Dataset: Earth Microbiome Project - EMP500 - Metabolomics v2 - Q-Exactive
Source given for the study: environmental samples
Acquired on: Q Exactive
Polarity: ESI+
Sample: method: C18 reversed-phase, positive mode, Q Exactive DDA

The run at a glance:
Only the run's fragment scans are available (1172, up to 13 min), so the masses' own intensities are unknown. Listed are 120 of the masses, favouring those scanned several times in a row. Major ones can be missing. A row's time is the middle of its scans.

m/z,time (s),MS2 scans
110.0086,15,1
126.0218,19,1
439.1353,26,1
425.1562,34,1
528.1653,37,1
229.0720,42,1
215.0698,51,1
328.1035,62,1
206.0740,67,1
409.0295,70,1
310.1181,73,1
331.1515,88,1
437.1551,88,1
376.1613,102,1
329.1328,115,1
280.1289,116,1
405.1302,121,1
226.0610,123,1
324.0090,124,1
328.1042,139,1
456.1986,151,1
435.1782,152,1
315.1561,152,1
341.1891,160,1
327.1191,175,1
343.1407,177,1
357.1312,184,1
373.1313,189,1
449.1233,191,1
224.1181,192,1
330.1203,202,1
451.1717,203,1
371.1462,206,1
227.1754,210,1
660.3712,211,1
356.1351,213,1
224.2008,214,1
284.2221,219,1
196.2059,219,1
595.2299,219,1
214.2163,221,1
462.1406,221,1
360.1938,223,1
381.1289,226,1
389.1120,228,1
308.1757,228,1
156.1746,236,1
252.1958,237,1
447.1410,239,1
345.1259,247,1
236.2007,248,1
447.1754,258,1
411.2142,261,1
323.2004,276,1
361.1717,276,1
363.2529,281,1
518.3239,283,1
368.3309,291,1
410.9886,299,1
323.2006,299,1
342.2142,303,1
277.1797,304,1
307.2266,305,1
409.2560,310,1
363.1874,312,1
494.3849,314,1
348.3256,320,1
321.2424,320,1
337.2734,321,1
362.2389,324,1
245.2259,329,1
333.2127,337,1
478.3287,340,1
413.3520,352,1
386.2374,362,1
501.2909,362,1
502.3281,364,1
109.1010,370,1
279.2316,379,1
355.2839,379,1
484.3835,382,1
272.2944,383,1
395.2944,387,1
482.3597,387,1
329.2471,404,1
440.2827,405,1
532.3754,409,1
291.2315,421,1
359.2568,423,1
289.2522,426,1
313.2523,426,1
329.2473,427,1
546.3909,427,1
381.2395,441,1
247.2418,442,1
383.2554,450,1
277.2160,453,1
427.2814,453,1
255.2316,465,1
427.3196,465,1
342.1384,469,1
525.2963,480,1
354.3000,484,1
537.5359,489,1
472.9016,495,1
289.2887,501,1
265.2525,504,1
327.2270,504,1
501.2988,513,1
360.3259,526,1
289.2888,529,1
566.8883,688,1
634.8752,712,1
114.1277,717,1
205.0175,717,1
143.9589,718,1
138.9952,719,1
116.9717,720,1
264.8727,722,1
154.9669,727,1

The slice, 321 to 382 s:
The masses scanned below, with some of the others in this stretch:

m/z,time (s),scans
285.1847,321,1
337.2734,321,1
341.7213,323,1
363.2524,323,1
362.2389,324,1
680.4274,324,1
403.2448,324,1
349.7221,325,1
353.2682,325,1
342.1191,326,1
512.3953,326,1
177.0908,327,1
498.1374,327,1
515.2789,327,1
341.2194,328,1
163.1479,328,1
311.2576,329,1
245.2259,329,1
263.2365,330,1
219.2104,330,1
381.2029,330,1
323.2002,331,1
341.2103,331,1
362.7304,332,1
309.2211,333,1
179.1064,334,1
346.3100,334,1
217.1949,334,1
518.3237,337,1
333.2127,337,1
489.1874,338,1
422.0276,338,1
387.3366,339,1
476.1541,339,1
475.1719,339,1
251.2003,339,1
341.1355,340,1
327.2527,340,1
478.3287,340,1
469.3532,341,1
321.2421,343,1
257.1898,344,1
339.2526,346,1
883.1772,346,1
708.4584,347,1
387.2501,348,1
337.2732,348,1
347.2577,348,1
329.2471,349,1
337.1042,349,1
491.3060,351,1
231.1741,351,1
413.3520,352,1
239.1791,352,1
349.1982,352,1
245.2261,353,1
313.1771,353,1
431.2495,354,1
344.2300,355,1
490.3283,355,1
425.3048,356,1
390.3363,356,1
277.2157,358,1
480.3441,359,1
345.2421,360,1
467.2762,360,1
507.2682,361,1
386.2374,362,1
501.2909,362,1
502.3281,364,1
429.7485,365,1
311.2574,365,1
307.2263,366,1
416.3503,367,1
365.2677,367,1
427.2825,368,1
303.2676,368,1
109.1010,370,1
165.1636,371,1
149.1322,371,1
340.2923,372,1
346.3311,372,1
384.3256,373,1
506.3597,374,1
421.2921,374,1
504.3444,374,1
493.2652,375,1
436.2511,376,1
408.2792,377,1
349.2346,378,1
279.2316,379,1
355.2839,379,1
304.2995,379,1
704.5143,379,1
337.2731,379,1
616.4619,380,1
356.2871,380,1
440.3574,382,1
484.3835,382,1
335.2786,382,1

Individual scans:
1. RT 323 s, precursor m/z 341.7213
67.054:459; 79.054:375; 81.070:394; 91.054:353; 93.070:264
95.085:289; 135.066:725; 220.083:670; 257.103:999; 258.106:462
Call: Low-mass fragments fit 135.066 C6H7N4+, 95.085 C7H11+, 93.070 C7H9+, 91.054 C7H7+, 81.070 C6H9+, 79.054 C6H7+, 67.054 C5H7+. Often a marker: 91.054 (benzyl or tropylium); isomers are possible.

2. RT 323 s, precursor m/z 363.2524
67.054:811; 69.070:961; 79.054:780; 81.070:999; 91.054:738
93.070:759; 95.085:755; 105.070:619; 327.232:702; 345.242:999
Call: Ion formula C22H35O4+; adduct and structure open.
Assigned peaks: 345.242 C22H33O3+ (H2O lost); 327.232 C22H31O2+ (2 H2O lost); 105.070 C8H9+; 95.085 C7H11+; 93.070 C7H9+; 91.054 C7H7+; 81.070 C6H9+; 79.054 C6H7+; 69.070 C5H9+; 67.054 C5H7+

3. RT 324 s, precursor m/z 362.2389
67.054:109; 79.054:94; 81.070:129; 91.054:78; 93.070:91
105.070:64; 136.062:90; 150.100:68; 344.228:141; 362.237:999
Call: Mass differences fit H2O to 344.228. Tentative formulas, best first: C15H32N5O5+ 0.58. The first would be C15H31N5O5 as [M+H]+. Under C15H32N5O5+: fragments: 344.228 C15H30N5O4+, 136.062 C5H6N5+, 105.070 C8H9+, 93.070 C7H9+, 91.054 C7H7+, 81.070 C6H9+, 79.054 C6H7+, 67.054 C5H7+.

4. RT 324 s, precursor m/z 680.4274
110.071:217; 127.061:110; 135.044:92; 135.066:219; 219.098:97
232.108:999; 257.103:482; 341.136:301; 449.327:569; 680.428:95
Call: Low-mass fragments fit 135.066 C6H7N4+, 110.071 C5H8N3+. Often a marker: 110.071 (histidine immonium); isomers are possible.

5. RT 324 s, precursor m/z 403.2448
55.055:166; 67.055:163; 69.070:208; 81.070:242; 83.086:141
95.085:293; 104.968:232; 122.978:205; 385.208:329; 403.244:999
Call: Likely formula C22H36O5 ([M+Na]+, ion C22H36NaO5+).
Assigned peaks: 403.244 C22H36NaO5+ precursor; 95.085 C7H11+; 83.086 C6H11+; 81.070 C6H9+; 69.070 C5H9+; 67.055 C5H7+; 55.055 C4H7+

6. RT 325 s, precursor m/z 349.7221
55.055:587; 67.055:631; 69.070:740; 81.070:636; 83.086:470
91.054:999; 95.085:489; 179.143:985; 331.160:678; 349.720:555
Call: Low-mass fragments fit 95.085 C7H11+, 91.054 C7H7+, 83.086 C6H11+, 81.070 C6H9+, 69.070 C5H9+, 67.055 C5H7+. Often a marker: 91.054 (benzyl or tropylium); isomers are possible.

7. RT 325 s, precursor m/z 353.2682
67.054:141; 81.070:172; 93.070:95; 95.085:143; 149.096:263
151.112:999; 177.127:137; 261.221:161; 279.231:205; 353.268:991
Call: Ion formula C21H37O4+; adduct and structure open.
Assigned peaks: 353.268 C21H37O4+ precursor; 279.231 C18H31O2+ (C3H6O2 lost); 261.221 C18H29O+ (C3H8O3 lost); 177.127 C12H17O+; 151.112 C10H15O+; 149.096 C10H13O+; 95.085 C7H11+; 93.070 C7H9+; 81.070 C6H9+; 67.054 C5H7+

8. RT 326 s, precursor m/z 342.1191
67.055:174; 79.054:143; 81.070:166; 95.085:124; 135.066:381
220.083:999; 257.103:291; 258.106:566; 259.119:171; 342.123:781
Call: Low-mass fragments fit 135.066 C6H7N4+, 95.085 C7H11+, 81.070 C6H9+, 79.054 C6H7+, 67.055 C5H7+.

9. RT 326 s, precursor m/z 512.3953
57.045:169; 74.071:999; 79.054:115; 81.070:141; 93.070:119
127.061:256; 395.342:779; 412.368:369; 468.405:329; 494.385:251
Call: Mass differences fit H2O to 494.385, CO2 to 468.405. Low-mass fragments fit 93.070 C7H9+, 81.070 C6H9+, 79.054 C6H7+, 74.071 C2H8N3+, 57.045 C2H5N2+. Tentative formulas, best first: C30H50N5O2+ 0.19.

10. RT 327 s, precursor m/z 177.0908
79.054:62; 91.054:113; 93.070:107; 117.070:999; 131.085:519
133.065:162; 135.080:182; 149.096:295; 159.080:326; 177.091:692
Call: Ion formula C11H13O2+; adduct and structure open.
Assigned peaks: 177.091 C11H13O2+ precursor; 159.080 C11H11O+ (H2O lost); 149.096 C10H13O+ (CO lost); 135.080 C9H11O+ (C2H2O lost); 133.065 C9H9O+ (C2H4O lost); 131.085 C10H11+ (CH2O2 lost); 117.070 C9H9+ (C2H4O2 lost); 93.070 C7H9+ (C4H4O2 lost); 91.054 C7H7+ (C4H6O2 lost); 79.054 C6H7+ (C5H6O2 lost)

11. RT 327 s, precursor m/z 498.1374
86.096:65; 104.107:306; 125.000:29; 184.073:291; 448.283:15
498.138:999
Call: Low-mass fragments fit 104.107 C5H14NO+, 86.096 C5H12N+. Often a marker: 104.107 (choline); isomers are possible. Tentative formulas, best first: C18H29NO13P+ 0.36; C23H25NNaO10+ 0.09.

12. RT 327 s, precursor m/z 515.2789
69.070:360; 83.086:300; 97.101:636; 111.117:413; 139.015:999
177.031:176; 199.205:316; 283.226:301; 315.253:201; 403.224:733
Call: Low-mass fragments fit 111.117 C8H15+, 97.101 C7H13+, 83.086 C6H11+, 69.070 C5H9+.

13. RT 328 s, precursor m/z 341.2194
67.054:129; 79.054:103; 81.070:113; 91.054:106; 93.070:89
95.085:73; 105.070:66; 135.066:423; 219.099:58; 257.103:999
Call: Low-mass fragments fit 135.066 C6H7N4+, 105.070 C8H9+, 95.085 C7H11+, 93.070 C7H9+, 91.054 C7H7+, 81.070 C6H9+, 79.054 C6H7+, 67.054 C5H7+.

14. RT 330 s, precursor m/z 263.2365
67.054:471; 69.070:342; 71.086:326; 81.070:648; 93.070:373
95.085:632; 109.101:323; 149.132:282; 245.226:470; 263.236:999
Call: Ion formula C18H31O+; adduct and structure open.
Assigned peaks: 263.236 C18H31O+ precursor; 245.226 C18H29+ (H2O lost); 149.132 C11H17+; 109.101 C8H13+; 95.085 C7H11+; 93.070 C7H9+; 81.070 C6H9+; 71.086 C5H11+; 69.070 C5H9+; 67.054 C5H7+

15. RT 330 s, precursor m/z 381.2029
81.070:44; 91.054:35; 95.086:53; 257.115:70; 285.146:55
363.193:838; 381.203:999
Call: Likely formula C22H30O4 ([M+Na]+, ion C22H30NaO4+).
Structure candidates for C22H30O4 [M+Na]+, most likely first: delta(9)-Tetrahydrocannabinolic acid, CCCCCc1cc2c(c(O)c1C(=O)O)C1C=C(C)CCC1C(C)(C)O2 (21%); 13-epi-13-J4-NeuroP, CCC1C(=O)C=CC1C=CC(O)CC=CCC=CCC=CCCC(=O)O (6%); Cannabidiolic acid, C=C(C)C1CCC(C)=CC1c1c(O)cc(CCCCC)c(C(=O)O)c1O (5%); 20-epi-20-A4-NeuroP, CCC(O)C=CC1C=CC(=O)C1CC=CCC=CCC=CCCC(=O)O (5%); 13-epi-13-A4-NeuroP, CCC1C=CC(=O)C1C=CC(O)CC=CCC=CCC=CCCC(=O)O (4%); none of these (59%)
Assigned peaks: 381.203 C22H30NaO4+ precursor; 363.193 C22H28NaO3+ (H2O lost); 285.146 C16H22NaO3+ (C6H8O lost); 257.115 C14H18NaO3+; 95.086 C7H11+; 91.054 C7H7+; 81.070 C6H9+

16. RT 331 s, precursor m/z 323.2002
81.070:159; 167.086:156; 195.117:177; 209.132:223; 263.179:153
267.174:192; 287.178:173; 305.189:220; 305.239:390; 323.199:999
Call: Ion formula C22H27O2+; adduct and structure open.
Assigned peaks: 323.199 C22H27O2+ precursor; 305.189 C22H25O+ (H2O lost); 267.174 C19H23O+ (C3H4O lost); 263.179 C20H23+ (C2H4O2 lost); 209.132 C16H17+; 195.117 C15H15+; 167.086 C13H11+; 81.070 C6H9+

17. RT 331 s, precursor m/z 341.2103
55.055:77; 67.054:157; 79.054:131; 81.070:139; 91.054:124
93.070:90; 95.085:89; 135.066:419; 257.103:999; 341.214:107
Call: Ion formula C22H29O3+; adduct and structure open.

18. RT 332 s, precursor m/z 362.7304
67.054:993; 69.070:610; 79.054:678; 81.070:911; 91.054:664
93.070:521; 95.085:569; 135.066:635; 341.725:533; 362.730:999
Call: Low-mass fragments fit 135.066 C6H7N4+, 95.085 C7H11+, 93.070 C7H9+, 91.054 C7H7+, 81.070 C6H9+, 79.054 C6H7+, 69.070 C5H9+, 67.054 C5H7+. Often a marker: 91.054 (benzyl or tropylium); isomers are possible.

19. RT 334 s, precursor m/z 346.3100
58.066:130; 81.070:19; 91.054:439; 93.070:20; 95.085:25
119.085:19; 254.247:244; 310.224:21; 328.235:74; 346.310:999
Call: Ion formula C23H40NO+; adduct and structure open.
Assigned peaks: 346.310 C23H40NO+ precursor; 254.247 C16H32NO+ (C7H8 lost); 119.085 C9H11+; 95.085 C7H11+; 93.070 C7H9+; 91.054 C7H7+; 81.070 C6H9+; 58.066 C3H8N+

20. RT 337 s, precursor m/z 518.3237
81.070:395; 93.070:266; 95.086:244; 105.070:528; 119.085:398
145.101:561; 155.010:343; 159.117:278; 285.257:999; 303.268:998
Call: Likely formula C26H48NO7P ([M+H]+, ion C26H49NO7P+). Likely class: Glycerophospholipids. A better scan would help confirm this.
Assigned peaks: 303.268 C21H35O+; 285.257 C21H33+; 159.117 C12H15+; 155.010 C3H8O5P+; 145.101 C11H13+; 119.085 C9H11+; 105.070 C8H9+; 95.086 C7H11+; 93.070 C7H9+; 81.070 C6H9+

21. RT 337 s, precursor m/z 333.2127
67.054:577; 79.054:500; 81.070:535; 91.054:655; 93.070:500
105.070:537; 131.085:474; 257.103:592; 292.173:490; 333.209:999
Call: Low-mass fragments fit 131.085 C10H11+, 105.070 C8H9+, 93.070 C7H9+, 91.054 C7H7+, 81.070 C6H9+, 79.054 C6H7+, 67.054 C5H7+. Often a marker: 91.054 (benzyl or tropylium); isomers are possible.

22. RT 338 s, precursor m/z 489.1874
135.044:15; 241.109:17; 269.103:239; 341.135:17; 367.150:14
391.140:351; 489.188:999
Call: Unassigned.

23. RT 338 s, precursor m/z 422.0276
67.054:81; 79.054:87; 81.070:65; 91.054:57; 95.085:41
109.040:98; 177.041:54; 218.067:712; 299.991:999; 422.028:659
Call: Low-mass fragments fit 109.040 C5H5N2O+, 91.054 C7H7+, 81.070 C6H9+, 79.054 C6H7+, 67.054 C5H7+. Tentative formulas, best first: C16H17BrN5O2S+ 0.12.

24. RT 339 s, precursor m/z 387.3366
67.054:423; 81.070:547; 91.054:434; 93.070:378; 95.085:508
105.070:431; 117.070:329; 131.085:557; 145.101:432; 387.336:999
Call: Ion formula C25H43N2O+; adduct and structure open. This ion alone may not settle the call.
Assigned peaks: 387.336 C25H43N2O+ precursor; 145.101 C11H13+; 131.085 C10H11+; 117.070 C9H9+; 105.070 C8H9+; 95.085 C7H11+; 93.070 C7H9+; 91.054 C7H7+; 81.070 C6H9+; 67.054 C5H7+

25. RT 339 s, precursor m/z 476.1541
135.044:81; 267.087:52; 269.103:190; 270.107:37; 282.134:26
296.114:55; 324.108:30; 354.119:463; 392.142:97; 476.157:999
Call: [M+H]+ of C24H21N5O6; a weak lead is clathridine B, CN1C(=O)NC(=Nc2nc(Cc3ccc4c(c3)OCO4)c(Cc3ccc4c(c3)OCO4)n2C)C1=O or something close to it. Likely class: Carboxylic acids and derivatives.
Structure candidates for C24H21N5O6 [M+H]+, most likely first: clathridine B, CN1C(=O)NC(=Nc2nc(Cc3ccc4c(c3)OCO4)c(Cc3ccc4c(c3)OCO4)n2C)C1=O (33%); CN1C(=O)C(=Nc2nc(Cc3ccc4c(c3)OCO4)c(-c3ccc4c(c3)OCO4)n2C)N(C)C1=O (in silico) (3%); none of these (64%)
Assigned peaks: 476.157 C24H22N5O6+ precursor; 354.119 C17H16N5O4+; 324.108 C16H14N5O3+; 296.114 C15H14N5O2+; 282.134 C15H16N5O+; 269.103 C14H13N4O2+; 267.087 C14H11N4O2+; 135.044 C8H7O2+

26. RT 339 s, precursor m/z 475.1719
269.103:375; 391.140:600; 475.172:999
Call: Best ion formula, uncertain: C26H28NaO7+. This ion alone may not settle the call.

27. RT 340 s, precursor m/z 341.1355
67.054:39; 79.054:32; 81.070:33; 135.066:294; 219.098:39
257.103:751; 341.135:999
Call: Likely formula C16H16N6O3 ([M+H]+, ion C16H17N6O3+).
Structure candidates for C16H16N6O3 [M+H]+, most likely first: clathridimine, CN1C(=N)NC(=Nc2nc(Cc3ccc4c(c3)OCO4)cn2C)C1=O (25%); Cc1noc(CNc2ncc(Cc3ccc4c(c3)OCO4)c(N)n2)n1 (in silico) (5%); none of these (70%)
Assigned peaks: 341.135 C16H17N6O3+ precursor; 257.103 C13H13N4O2+ (C3H4N2O lost); 219.098 C9H11N6O+; 135.066 C6H7N4+; 81.070 C6H9+; 79.054 C6H7+; 67.054 C5H7+

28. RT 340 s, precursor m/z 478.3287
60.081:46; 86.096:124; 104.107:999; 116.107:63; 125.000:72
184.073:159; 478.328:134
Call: Likely the lipid LPC O-16:2 (C24H48NO6P, [M+H]+).
Assigned peaks: 478.328 C24H49NO6P+ precursor; 184.073 C5H15NO4P+; 125.000 C2H6O4P+; 116.107 C6H14NO+; 104.107 C5H14NO+; 86.096 C5H12N+; 60.081 C3H10N+

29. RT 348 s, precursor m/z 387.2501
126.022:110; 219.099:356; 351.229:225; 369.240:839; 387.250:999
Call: Ion formula C22H36NaO4+; adduct and structure open.
Structure candidates for C22H36O4 [M+Na]+, most likely first: Ciprostene (calcium salt), CCCCCC(O)C=CC1C(O)CC2(C)CC(=CCCCC(=O)O)CC12 (14%); none of these (86%)
Assigned peaks: 387.250 C22H36NaO4+ precursor; 369.240 C22H34NaO3+ (H2O lost); 219.099 C11H16NaO3+

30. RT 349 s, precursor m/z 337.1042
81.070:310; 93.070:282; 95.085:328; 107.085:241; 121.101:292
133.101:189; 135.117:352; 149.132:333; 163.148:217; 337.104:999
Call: Ion formula C18H18NaO5+; adduct and structure open. This ion alone may not settle the call.
Assigned peaks: 337.104 C18H18NaO5+ precursor; 135.117 C10H15+; 133.101 C10H13+; 121.101 C9H13+; 107.085 C8H11+; 95.085 C7H11+; 93.070 C7H9+; 81.070 C6H9+

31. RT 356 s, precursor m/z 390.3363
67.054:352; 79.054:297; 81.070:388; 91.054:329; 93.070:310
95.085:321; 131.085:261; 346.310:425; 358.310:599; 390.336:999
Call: Ion formula C25H44NO2+; adduct and structure open.
Assigned peaks: 390.336 C25H44NO2+ precursor; 358.310 C24H40NO+ (CH4O lost); 346.310 C23H40NO+ (C2H4O lost); 131.085 C10H11+; 95.085 C7H11+; 93.070 C7H9+; 91.054 C7H7+; 81.070 C6H9+; 79.054 C6H7+; 67.054 C5H7+

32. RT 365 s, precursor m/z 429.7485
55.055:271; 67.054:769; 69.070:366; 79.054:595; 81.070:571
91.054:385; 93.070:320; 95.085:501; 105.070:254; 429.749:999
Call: Low-mass fragments fit 105.070 C8H9+, 95.085 C7H11+, 93.070 C7H9+, 91.054 C7H7+, 81.070 C6H9+, 79.054 C6H7+, 69.070 C5H9+, 67.054 C5H7+. Often a marker: 91.054 (benzyl or tropylium); isomers are possible.

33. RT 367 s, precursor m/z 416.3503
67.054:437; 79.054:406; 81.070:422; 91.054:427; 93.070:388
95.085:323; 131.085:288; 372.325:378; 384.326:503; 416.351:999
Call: Likely formula C27H46NO2 ([M]+, ion C27H46NO2+).
Assigned peaks: 416.351 C27H46NO2+ precursor; 384.326 C26H42NO+ (CH4O lost); 372.325 C25H42NO+ (C2H4O lost); 131.085 C10H11+; 95.085 C7H11+; 93.070 C7H9+; 91.054 C7H7+; 81.070 C6H9+; 79.054 C6H7+; 67.054 C5H7+

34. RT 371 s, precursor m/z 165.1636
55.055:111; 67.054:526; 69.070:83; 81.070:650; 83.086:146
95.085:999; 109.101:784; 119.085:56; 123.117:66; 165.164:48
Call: Ion formula C12H21+; adduct and structure open.
Assigned peaks: 165.164 C12H21+ precursor; 123.117 C9H15+ (C3H6 lost); 109.101 C8H13+ (C4H8 lost); 95.085 C7H11+ (C5H10 lost); 83.086 C6H11+ (C6H10 lost); 81.070 C6H9+ (C6H12 lost); 69.070 C5H9+ (C7H12 lost); 67.054 C5H7+ (C7H14 lost); 55.055 C4H7+

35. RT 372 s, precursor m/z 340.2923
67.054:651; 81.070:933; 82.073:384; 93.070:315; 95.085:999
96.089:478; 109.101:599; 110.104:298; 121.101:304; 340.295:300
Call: Tentatively the lipid MG 18:1 (C21H40O4, [M+H-H2O]+). What was isolated is the M+1 isotope of that ion.

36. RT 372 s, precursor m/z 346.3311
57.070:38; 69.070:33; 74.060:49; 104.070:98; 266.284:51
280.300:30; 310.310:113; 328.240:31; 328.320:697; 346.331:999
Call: Likely formula C20H43NO3 ([M+H]+, ion C20H44NO3+).
Assigned peaks: 346.331 C20H44NO3+ precursor; 328.320 C20H42NO2+ (H2O lost); 310.310 C20H40NO+ (2 H2O lost); 280.300 C19H38N+; 266.284 C18H36N+; 104.070 C4H10NO2+; 74.060 C3H8NO+; 69.070 C5H9+; 57.070 C4H9+

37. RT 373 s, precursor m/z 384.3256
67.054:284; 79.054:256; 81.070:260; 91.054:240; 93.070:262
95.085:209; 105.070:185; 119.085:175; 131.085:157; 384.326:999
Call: Ion formula C26H42NO+; adduct and structure open.
Assigned peaks: 384.326 C26H42NO+ precursor; 131.085 C10H11+; 119.085 C9H11+; 105.070 C8H9+; 95.085 C7H11+; 93.070 C7H9+; 91.054 C7H7+; 81.070 C6H9+; 79.054 C6H7+; 67.054 C5H7+

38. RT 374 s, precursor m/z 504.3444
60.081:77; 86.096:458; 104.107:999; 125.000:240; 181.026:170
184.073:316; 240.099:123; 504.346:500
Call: Likely formula C26H50NO6P ([M+H]+, ion C26H51NO6P+).
Assigned peaks: 504.346 C26H51NO6P+ precursor; 240.099 C8H19NO5P+; 184.073 C5H15NO4P+; 181.026 C5H10O5P+; 125.000 C2H6O4P+; 104.107 C5H14NO+; 86.096 C5H12N+; 60.081 C3H10N+

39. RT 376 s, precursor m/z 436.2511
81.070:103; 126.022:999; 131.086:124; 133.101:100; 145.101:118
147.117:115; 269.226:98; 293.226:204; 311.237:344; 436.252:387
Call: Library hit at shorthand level: FA 22:6 amide of taurine | C24H37NO4S | [M+H]+. Compound class: N-acyl amide.
Assigned peaks: 436.252 C24H38NO4S+ precursor; 311.237 C22H31O+; 293.226 C22H29+; 269.226 C20H29+; 147.117 C11H15+; 145.101 C11H13+; 133.101 C10H13+; 131.086 C10H11+; 126.022 C2H8NO3S+

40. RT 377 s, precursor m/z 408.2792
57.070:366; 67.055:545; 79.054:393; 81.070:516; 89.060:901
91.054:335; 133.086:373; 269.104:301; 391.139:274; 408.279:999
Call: Low-mass fragments fit 133.086 C6H13O3+, 91.054 C7H7+, 89.060 C4H9O2+, 81.070 C6H9+, 79.054 C6H7+, 67.055 C5H7+. Often a marker: 133.086 (polyethylene glycol unit), 91.054 (benzyl or tropylium), 89.060 (polyethylene glycol unit); isomers are possible.

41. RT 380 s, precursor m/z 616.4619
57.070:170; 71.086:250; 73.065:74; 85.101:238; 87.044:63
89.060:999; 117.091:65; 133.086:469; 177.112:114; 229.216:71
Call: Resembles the [M+NH4]+ spectrum of Polidocanol (CCCCCCCCCCCCOCCOCCOCCOCCOCCOCCOCCOCCOCCO, m/z 600.4681); the precursor differs by +O. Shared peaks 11, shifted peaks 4. So [M+NH4]+ of C30H62O11. Probably an extra oxygen (hydroxylated or oxidized form); the site is not known. Treat the relationship as a lead only.
Assigned peaks: 229.216 C14H29O2+; 177.112 C8H17O4+; 133.086 C6H13O3+; 117.091 C6H13O2+; 89.060 C4H9O2+; 87.044 C4H7O2+; 85.101 C6H13+; 73.065 C4H9O+; 71.086 C5H11+; 57.070 C4H9+

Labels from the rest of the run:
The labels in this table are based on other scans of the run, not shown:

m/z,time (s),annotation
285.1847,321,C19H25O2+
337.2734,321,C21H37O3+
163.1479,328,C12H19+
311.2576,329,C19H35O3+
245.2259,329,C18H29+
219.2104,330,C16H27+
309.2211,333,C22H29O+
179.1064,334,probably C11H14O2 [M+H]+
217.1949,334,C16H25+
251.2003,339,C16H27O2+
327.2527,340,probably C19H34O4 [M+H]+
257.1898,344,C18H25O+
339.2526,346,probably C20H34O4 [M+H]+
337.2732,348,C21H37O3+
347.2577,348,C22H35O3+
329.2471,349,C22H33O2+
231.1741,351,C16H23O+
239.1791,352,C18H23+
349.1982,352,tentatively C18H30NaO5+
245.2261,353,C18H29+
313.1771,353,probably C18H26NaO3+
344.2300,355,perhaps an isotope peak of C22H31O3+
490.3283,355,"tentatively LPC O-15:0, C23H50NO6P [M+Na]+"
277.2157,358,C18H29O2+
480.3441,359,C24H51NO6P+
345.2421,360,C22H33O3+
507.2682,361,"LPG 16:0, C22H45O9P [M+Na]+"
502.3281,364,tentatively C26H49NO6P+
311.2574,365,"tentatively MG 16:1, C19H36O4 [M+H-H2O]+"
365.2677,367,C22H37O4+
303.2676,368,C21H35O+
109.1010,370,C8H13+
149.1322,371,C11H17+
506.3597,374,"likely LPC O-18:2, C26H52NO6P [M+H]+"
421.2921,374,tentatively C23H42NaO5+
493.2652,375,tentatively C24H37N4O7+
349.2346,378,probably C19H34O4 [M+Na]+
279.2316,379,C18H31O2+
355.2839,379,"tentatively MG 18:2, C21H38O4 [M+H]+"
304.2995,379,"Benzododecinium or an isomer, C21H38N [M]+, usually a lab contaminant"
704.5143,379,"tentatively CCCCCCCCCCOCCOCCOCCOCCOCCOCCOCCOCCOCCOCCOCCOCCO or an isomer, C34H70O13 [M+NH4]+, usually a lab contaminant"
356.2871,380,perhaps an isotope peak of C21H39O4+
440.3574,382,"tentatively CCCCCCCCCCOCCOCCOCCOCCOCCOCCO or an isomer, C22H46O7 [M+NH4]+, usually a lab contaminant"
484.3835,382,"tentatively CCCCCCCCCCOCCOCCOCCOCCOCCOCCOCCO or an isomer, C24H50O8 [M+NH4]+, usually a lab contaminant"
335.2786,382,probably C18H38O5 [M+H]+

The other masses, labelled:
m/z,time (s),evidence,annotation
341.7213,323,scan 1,unlabelled
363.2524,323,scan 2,C22H35O4+
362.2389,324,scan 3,unlabelled
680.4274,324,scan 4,unlabelled
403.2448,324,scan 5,probably C22H36O5 [M+Na]+
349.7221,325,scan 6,unlabelled
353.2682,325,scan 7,C21H37O4+
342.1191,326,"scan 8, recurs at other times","unlabelled (perhaps background, or a peak's tail)"
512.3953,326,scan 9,unlabelled
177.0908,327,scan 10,C11H13O2+
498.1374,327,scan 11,unlabelled
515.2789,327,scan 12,unlabelled
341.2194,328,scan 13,unlabelled
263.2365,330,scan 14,C18H31O+
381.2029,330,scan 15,probably C22H30O4 [M+Na]+
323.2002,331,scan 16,C22H27O2+
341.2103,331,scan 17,probably C22H29O3+
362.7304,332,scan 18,unlabelled
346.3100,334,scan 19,C23H40NO+
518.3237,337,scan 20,probably C26H48NO7P [M+H]+
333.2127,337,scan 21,unlabelled
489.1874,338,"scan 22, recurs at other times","unlabelled (perhaps background, or a peak's tail)"
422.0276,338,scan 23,unlabelled
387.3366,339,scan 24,probably C25H43N2O+
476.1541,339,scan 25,"tentatively clathridine B or an isomer, C24H21N5O6 [M+H]+"
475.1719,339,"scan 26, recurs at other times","tentatively C26H28NaO7+ (perhaps background, or a peak's tail)"
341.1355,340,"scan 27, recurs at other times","probably C16H16N6O3 [M+H]+ (perhaps background, or a peak's tail)"
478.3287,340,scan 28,"likely LPC O-16:2, C24H48NO6P [M+H]+"
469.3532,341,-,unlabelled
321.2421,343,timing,probably [M+H-H2O]+ of the molecule that gives 339.2526 (C20H34O4)
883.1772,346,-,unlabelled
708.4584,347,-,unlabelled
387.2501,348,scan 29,C22H36NaO4+
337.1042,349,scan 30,probably C18H18NaO5+
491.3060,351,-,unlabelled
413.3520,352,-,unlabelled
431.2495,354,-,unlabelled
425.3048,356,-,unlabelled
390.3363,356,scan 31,C25H44NO2+
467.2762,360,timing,probably [M+H-H2O]+ of the molecule that gives 507.2682 (LPG 16:0)
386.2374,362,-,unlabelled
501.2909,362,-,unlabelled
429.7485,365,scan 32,unlabelled
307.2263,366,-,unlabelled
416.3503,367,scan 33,probably C27H46NO2 [M]+
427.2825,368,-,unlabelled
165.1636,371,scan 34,C12H21+
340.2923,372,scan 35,perhaps an isotope peak of C21H39O3+
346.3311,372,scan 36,probably C20H43NO3 [M+H]+
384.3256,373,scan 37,C26H42NO+
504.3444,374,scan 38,probably C26H50NO6P [M+H]+
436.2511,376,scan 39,"putatively FA 22:6 amide of taurine, C24H37NO4S [M+H]+"
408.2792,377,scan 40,unlabelled
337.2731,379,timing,probably [M+H-H2O]+ of the molecule that gives 355.2839 (tentatively MG 18:2)
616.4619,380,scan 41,probably C30H62O11 [M+NH4]+

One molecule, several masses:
- At 346 s, 2 masses probably come from one molecule, C20H34O4: 339.2526 [M+H]+ and 321.2421 [M+H-H2O]+.
- At 361 s, 2 masses probably come from one molecule, LPG 16:0 (C22H45O9P): 507.2682 [M+Na]+ and 467.2762 [M+H-H2O]+.
- At 379 s, 2 masses probably come from one molecule, tentatively MG 18:2 (C21H38O4): 355.2839 [M+H]+ and 337.2731 [M+H-H2O]+.